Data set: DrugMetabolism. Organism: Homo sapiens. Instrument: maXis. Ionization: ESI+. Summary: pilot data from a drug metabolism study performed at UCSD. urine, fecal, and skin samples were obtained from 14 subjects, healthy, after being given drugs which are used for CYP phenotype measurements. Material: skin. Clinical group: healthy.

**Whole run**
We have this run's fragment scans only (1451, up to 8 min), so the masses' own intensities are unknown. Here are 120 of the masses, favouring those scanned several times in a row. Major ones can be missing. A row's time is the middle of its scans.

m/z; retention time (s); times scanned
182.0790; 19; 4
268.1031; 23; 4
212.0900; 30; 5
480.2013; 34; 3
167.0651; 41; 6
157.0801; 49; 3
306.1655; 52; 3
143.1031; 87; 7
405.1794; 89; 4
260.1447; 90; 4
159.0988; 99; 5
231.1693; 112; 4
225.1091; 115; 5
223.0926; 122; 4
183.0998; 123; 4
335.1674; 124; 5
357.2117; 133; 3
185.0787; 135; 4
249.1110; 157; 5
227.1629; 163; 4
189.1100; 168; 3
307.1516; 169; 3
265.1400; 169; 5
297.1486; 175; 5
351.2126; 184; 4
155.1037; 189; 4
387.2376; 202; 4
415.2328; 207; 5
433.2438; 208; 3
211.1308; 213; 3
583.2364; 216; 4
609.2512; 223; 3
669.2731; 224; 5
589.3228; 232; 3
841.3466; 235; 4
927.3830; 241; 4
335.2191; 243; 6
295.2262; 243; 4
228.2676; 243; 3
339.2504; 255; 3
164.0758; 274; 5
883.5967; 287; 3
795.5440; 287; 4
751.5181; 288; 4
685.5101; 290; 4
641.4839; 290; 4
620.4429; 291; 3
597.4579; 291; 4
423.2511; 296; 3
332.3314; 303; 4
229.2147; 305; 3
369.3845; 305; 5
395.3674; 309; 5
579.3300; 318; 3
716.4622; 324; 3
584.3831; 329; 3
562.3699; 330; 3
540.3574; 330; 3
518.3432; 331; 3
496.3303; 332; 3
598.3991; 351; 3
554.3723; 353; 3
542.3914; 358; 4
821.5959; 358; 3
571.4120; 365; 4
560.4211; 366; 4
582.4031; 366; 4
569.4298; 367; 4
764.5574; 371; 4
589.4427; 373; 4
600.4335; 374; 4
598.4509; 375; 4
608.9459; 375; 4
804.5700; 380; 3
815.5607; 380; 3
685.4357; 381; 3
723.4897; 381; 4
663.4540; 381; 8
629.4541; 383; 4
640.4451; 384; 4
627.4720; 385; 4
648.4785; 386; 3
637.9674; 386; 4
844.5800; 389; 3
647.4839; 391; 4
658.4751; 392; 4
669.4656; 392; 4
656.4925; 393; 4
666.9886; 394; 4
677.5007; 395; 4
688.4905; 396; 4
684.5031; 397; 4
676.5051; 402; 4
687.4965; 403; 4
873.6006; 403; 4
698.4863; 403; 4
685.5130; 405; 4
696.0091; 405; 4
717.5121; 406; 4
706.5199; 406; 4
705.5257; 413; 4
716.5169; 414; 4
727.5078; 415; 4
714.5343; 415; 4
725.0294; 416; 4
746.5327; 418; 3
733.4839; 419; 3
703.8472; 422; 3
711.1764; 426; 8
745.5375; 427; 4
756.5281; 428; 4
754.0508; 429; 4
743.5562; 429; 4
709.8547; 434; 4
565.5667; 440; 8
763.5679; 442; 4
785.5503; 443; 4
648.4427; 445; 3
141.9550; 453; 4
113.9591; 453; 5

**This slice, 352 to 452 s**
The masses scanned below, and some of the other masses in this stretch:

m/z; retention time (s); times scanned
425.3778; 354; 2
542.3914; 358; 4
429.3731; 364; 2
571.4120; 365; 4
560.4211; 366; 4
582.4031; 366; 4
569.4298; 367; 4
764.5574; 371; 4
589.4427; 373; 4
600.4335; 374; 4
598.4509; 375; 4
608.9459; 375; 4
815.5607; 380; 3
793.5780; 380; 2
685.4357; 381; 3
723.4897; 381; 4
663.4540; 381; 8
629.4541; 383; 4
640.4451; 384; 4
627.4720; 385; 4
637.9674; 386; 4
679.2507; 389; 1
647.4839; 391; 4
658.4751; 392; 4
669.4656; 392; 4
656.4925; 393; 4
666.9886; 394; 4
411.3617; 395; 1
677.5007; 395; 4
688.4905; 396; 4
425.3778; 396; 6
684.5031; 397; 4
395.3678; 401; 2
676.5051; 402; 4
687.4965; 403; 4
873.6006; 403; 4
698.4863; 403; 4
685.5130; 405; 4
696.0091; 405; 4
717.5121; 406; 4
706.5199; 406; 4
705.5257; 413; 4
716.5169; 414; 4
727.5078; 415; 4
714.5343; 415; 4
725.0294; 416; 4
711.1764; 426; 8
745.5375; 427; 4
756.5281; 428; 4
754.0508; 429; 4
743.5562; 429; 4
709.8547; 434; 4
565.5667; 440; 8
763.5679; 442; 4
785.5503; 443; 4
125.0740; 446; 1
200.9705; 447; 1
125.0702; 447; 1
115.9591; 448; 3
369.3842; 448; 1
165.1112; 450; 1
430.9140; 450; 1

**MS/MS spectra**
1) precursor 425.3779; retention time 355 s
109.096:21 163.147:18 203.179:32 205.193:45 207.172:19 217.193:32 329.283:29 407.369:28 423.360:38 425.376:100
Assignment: The ion is C30H49O+. (p = 1.00).
Peak formulas, by exact mass:
  m/z 163.147 C12H19+
  m/z 203.179 C15H23+
  m/z 205.193 C15H25+
  m/z 207.172 C14H23O+
  m/z 217.193 C16H25+
  m/z 329.283 C23H37O+ loss of C7H12
  m/z 407.369 C30H47+ loss of H2O
  m/z 425.376 precursor

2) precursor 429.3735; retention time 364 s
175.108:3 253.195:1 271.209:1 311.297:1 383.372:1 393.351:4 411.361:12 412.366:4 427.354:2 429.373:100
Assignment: The ion is C29H49O2+. (p = 0.97).
Peak formulas, by exact mass:
  m/z 393.351 C29H45+ loss of 2 H2O
  m/z 411.361 C29H47O+ loss of H2O
  m/z 429.373 precursor

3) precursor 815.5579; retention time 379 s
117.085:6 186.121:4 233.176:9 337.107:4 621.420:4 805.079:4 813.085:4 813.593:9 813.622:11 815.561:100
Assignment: The ion is C46H81NaO8P+. Another ion of the same compound would help confirm this.

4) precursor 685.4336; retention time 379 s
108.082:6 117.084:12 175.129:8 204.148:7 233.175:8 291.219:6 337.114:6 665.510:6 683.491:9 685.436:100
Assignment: The ion is C42H63NaO4P+. Another ion of the same compound would help confirm this.

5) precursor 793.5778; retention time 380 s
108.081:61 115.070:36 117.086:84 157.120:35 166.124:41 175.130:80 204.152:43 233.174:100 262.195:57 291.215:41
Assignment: Ion formula probably C44H83NaO8P+. Another ion of the same compound would help confirm this. Some main peaks are unassigned, so the spectrum may be mixed.

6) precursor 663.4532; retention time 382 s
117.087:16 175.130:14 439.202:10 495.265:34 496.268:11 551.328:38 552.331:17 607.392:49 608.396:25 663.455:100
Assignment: Tentative: Tris(2,4-di-tert-butylphenyl)phosphate (C42H63O4P, [M+H]+), CC(C)(C)c1ccc(OP(=O)(Oc2ccc(C(C)(C)C)cc2C(C)(C)C)Oc2ccc(C(C)(C)C)cc2C(C)(C)C)c(C(C)(C)C)c1, or a close isomer.
Peak formulas, by exact mass:
  m/z 439.202 C26H32O4P+
  m/z 495.265 C30H40O4P+ loss of C12H24
  m/z 551.328 C34H48O4P+ loss of C8H16
  m/z 607.392 C38H56O4P+ loss of C4H8
  m/z 663.455 precursor

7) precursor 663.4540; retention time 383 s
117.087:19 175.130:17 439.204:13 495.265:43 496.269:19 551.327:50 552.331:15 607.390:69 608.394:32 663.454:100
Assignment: Formula C42H63O4P, ion [M+H]+. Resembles Tris(2,4-di-tert-butylphenyl)phosphate (c1cc(OP(=O)(Oc2ccc(C(C)(C)C)cc2C(C)(C)C)Oc2ccc(C(C)(C)C)cc2C(C)(C)C)c(C(C)(C)C)cc1C(C)(C)C) but not peak for peak; possibly an isomer.
Peak formulas, by exact mass:
  m/z 439.204 C26H32O4P+
  m/z 495.265 C30H40O4P+ loss of C12H24
  m/z 551.327 C34H48O4P+ loss of C8H16
  m/z 607.390 C38H56O4P+ loss of C4H8
  m/z 663.454 precursor

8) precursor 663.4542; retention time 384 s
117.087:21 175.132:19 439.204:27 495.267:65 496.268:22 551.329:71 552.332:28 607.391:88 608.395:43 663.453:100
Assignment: Tentative: Tris(2,4-di-tert-butylphenyl)phosphate (C42H63O4P, [M+H]+), CC(C)(C)c1ccc(OP(=O)(Oc2ccc(C(C)(C)C)cc2C(C)(C)C)Oc2ccc(C(C)(C)C)cc2C(C)(C)C)c(C(C)(C)C)c1, or a close isomer.
Peak formulas, by exact mass:
  m/z 439.204 C26H32O4P+
  m/z 495.267 C30H40O4P+ loss of C12H24
  m/z 551.329 C34H48O4P+ loss of C8H16
  m/z 607.391 C38H56O4P+ loss of C4H8
  m/z 663.453 precursor

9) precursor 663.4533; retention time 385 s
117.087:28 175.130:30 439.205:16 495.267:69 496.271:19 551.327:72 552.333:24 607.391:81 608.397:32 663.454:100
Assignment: Level 3: C42H63O4P | [M+H]+ | Tris(2,4-di-tert-butylphenyl)phosphate or isomer | CC(C)(C)c1ccc(OP(=O)(Oc2ccc(C(C)(C)C)cc2C(C)(C)C)Oc2ccc(C(C)(C)C)cc2C(C)(C)C)c(C(C)(C)C)c1.
Peak formulas, by exact mass:
  m/z 439.205 C26H32O4P+
  m/z 495.267 C30H40O4P+ loss of C12H24
  m/z 551.327 C34H48O4P+ loss of C8H16
  m/z 607.391 C38H56O4P+ loss of C4H8
  m/z 663.454 precursor

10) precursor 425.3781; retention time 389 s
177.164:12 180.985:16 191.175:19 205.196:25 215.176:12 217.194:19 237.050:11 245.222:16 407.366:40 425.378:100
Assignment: The ion is C30H49O+. (p = 1.00). Likely class: Prenol lipids.
Peak formulas, by exact mass:
  m/z 177.164 C13H21+
  m/z 205.196 C15H25+
  m/z 217.194 C16H25+
  m/z 407.366 C30H47+ loss of H2O
  m/z 425.378 precursor

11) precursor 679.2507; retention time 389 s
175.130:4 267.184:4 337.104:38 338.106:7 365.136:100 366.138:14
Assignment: No confident formula. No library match.

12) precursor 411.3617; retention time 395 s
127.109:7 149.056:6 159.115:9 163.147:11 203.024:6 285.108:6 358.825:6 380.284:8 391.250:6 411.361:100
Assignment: Ion formula probably C29H47O+. A better scan would help confirm this.

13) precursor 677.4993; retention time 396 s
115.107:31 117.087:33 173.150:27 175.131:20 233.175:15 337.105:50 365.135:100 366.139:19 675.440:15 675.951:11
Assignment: Ion formula probably C37H70N2NaO7+. A better scan would help confirm this.

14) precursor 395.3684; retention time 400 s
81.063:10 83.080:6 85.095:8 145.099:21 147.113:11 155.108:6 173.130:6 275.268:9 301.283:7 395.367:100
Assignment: Ion formula probably C29H47+. A better scan would help confirm this.

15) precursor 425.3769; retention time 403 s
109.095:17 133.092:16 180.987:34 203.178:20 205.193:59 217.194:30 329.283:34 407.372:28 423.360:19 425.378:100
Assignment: Ion formula probably C30H49O+.

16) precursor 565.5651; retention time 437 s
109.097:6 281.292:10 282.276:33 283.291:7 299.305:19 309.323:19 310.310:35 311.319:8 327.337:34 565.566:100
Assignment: Ion formula probably C36H73N2O2+. (p = 0.56).
Chance of each structure for C36H72N2O2 [M+H]+:
  0.38 N-[2-(hexadecanoylamino)ethyl]octadecanamide, CCCCCCCCCCCCCCCCCC(=O)NCCNC(=O)CCCCCCCCCCCCCCC
  0.06 N-[4-(hexadecanoylamino)butyl]hexadecanamide, CCCCCCCCCCCCCCCC(=O)NCCCCNC(=O)CCCCCCCCCCCCCCC
  0.56 none of these
Peak formulas, by exact mass:
  m/z 281.292 C18H37N2+
  m/z 282.276 C18H36NO+
  m/z 299.305 C18H39N2O+
  m/z 309.323 C20H41N2+
  m/z 310.310 C20H40NO+
  m/z 327.337 C20H43N2O+
  m/z 565.566 precursor

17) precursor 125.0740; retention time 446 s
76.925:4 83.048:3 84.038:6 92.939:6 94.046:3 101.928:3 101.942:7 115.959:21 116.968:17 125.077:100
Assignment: Likely inorganic or metal-containing ion. (p = 0.80)

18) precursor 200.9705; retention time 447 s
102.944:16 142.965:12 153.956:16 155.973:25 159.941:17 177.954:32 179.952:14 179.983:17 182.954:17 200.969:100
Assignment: Likely inorganic or metal-containing ion. A better scan would help confirm this. (p = 0.76)

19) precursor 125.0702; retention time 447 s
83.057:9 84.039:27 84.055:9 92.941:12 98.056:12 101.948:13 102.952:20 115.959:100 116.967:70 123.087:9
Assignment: Likely inorganic or metal-containing ion. A better scan would help confirm this. (p = 0.55)

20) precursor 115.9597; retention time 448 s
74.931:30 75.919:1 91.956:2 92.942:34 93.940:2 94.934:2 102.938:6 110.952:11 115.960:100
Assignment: Likely inorganic or metal-containing ion. (p = 0.80)

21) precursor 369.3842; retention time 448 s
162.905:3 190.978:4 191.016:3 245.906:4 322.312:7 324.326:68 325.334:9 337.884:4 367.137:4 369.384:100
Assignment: C23H49N2O+; most likely C23H48N2O as [M+H]+. No structure assigned. A better scan would help confirm this. (p = 0.84).
Chance of each structure for C23H48N2O [M+H]+:
  0.37 Stearamidopropyl dimethylamine, CCCCCCCCCCCCCCCCCC(=O)NCCCN(C)C
  0.16 N-[3-(dimethylamino)propyl]-16-methylheptadecanamide, CC(C)CCCCCCCCCCCCCCC(=O)NCCCN(C)C
  0.04 N-[1-(dimethylamino)propan-2-yl]octadecanamide, CCCCCCCCCCCCCCCCCC(=O)NC(C)CN(C)C
  0.43 none of these
Peak formulas, by exact mass:
  m/z 324.326 C21H42NO+ loss of C2H7N
  m/z 369.384 precursor

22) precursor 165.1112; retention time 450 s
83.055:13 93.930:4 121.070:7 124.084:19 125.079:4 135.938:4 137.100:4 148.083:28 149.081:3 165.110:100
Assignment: Ion formula probably C6H14N4Na+. The call may need more than this one scan. (p = 0.64).
Peak formulas, by exact mass:
  m/z 124.084 C4H11N3Na+ loss of C2H3N
  m/z 148.083 C6H11N3Na+ loss of NH3
  m/z 149.081 C5H10N4Na+ loss of CH4
  m/z 165.110 precursor

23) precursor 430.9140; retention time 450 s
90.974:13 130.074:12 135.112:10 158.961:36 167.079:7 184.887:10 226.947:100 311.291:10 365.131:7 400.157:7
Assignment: Likely salt cluster ion. (p = 0.80)

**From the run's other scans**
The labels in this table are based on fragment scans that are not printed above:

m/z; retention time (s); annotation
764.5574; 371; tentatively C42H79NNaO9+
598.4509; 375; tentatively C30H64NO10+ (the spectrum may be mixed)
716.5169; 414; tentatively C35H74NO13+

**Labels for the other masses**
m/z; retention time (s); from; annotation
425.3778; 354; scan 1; C30H49O+
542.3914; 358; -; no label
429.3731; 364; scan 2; C29H49O2+
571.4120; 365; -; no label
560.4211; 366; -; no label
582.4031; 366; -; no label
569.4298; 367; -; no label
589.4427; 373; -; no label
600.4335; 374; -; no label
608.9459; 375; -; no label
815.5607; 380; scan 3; probably C46H81NaO8P+
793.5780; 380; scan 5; tentatively C44H83NaO8P+ (the spectrum may be mixed)
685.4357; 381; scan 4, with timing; probably [M+Na]+ of the molecule that gives 663.4540 (tentatively Tris(2,4-di-tert-butylphenyl)phosphate or an isomer), usually a lab contaminant
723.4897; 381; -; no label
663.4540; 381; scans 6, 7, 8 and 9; tentatively Tris(2,4-di-tert-butylphenyl)phosphate or an isomer, C42H63O4P [M+H]+, usually a lab contaminant
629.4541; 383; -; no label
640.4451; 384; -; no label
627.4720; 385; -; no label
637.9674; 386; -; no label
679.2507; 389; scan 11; no label
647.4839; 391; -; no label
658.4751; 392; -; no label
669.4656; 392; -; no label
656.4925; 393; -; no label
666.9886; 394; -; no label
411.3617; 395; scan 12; tentatively C29H47O+
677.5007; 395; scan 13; tentatively C37H70N2NaO7+
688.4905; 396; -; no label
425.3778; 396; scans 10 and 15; C30H49O+
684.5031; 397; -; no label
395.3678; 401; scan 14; tentatively C29H47+
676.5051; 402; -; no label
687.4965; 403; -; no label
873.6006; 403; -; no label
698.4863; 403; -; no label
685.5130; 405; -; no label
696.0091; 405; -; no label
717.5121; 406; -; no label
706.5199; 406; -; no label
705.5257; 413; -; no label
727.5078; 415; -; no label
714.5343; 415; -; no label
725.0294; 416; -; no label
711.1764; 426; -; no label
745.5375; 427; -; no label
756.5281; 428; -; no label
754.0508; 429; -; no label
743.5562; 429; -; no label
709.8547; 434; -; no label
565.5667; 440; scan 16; tentatively C36H73N2O2+
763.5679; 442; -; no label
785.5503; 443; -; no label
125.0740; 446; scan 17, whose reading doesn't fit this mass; no label
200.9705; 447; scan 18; probably an inorganic or metal-containing ion
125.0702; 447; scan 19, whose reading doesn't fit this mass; no label
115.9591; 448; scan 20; probably an inorganic or metal-containing ion
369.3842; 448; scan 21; probably C23H48N2O [M+H]+
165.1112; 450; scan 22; tentatively C6H14N4Na+
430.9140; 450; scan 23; probably a salt cluster ion

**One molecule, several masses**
- At 381 s, 2 masses probably come from one molecule, tentatively Tris(2,4-di-tert-butylphenyl)phosphate or an isomer (C42H63O4P), usually a lab contaminant: 663.4540 [M+H]+ and 685.4357 [M+Na]+.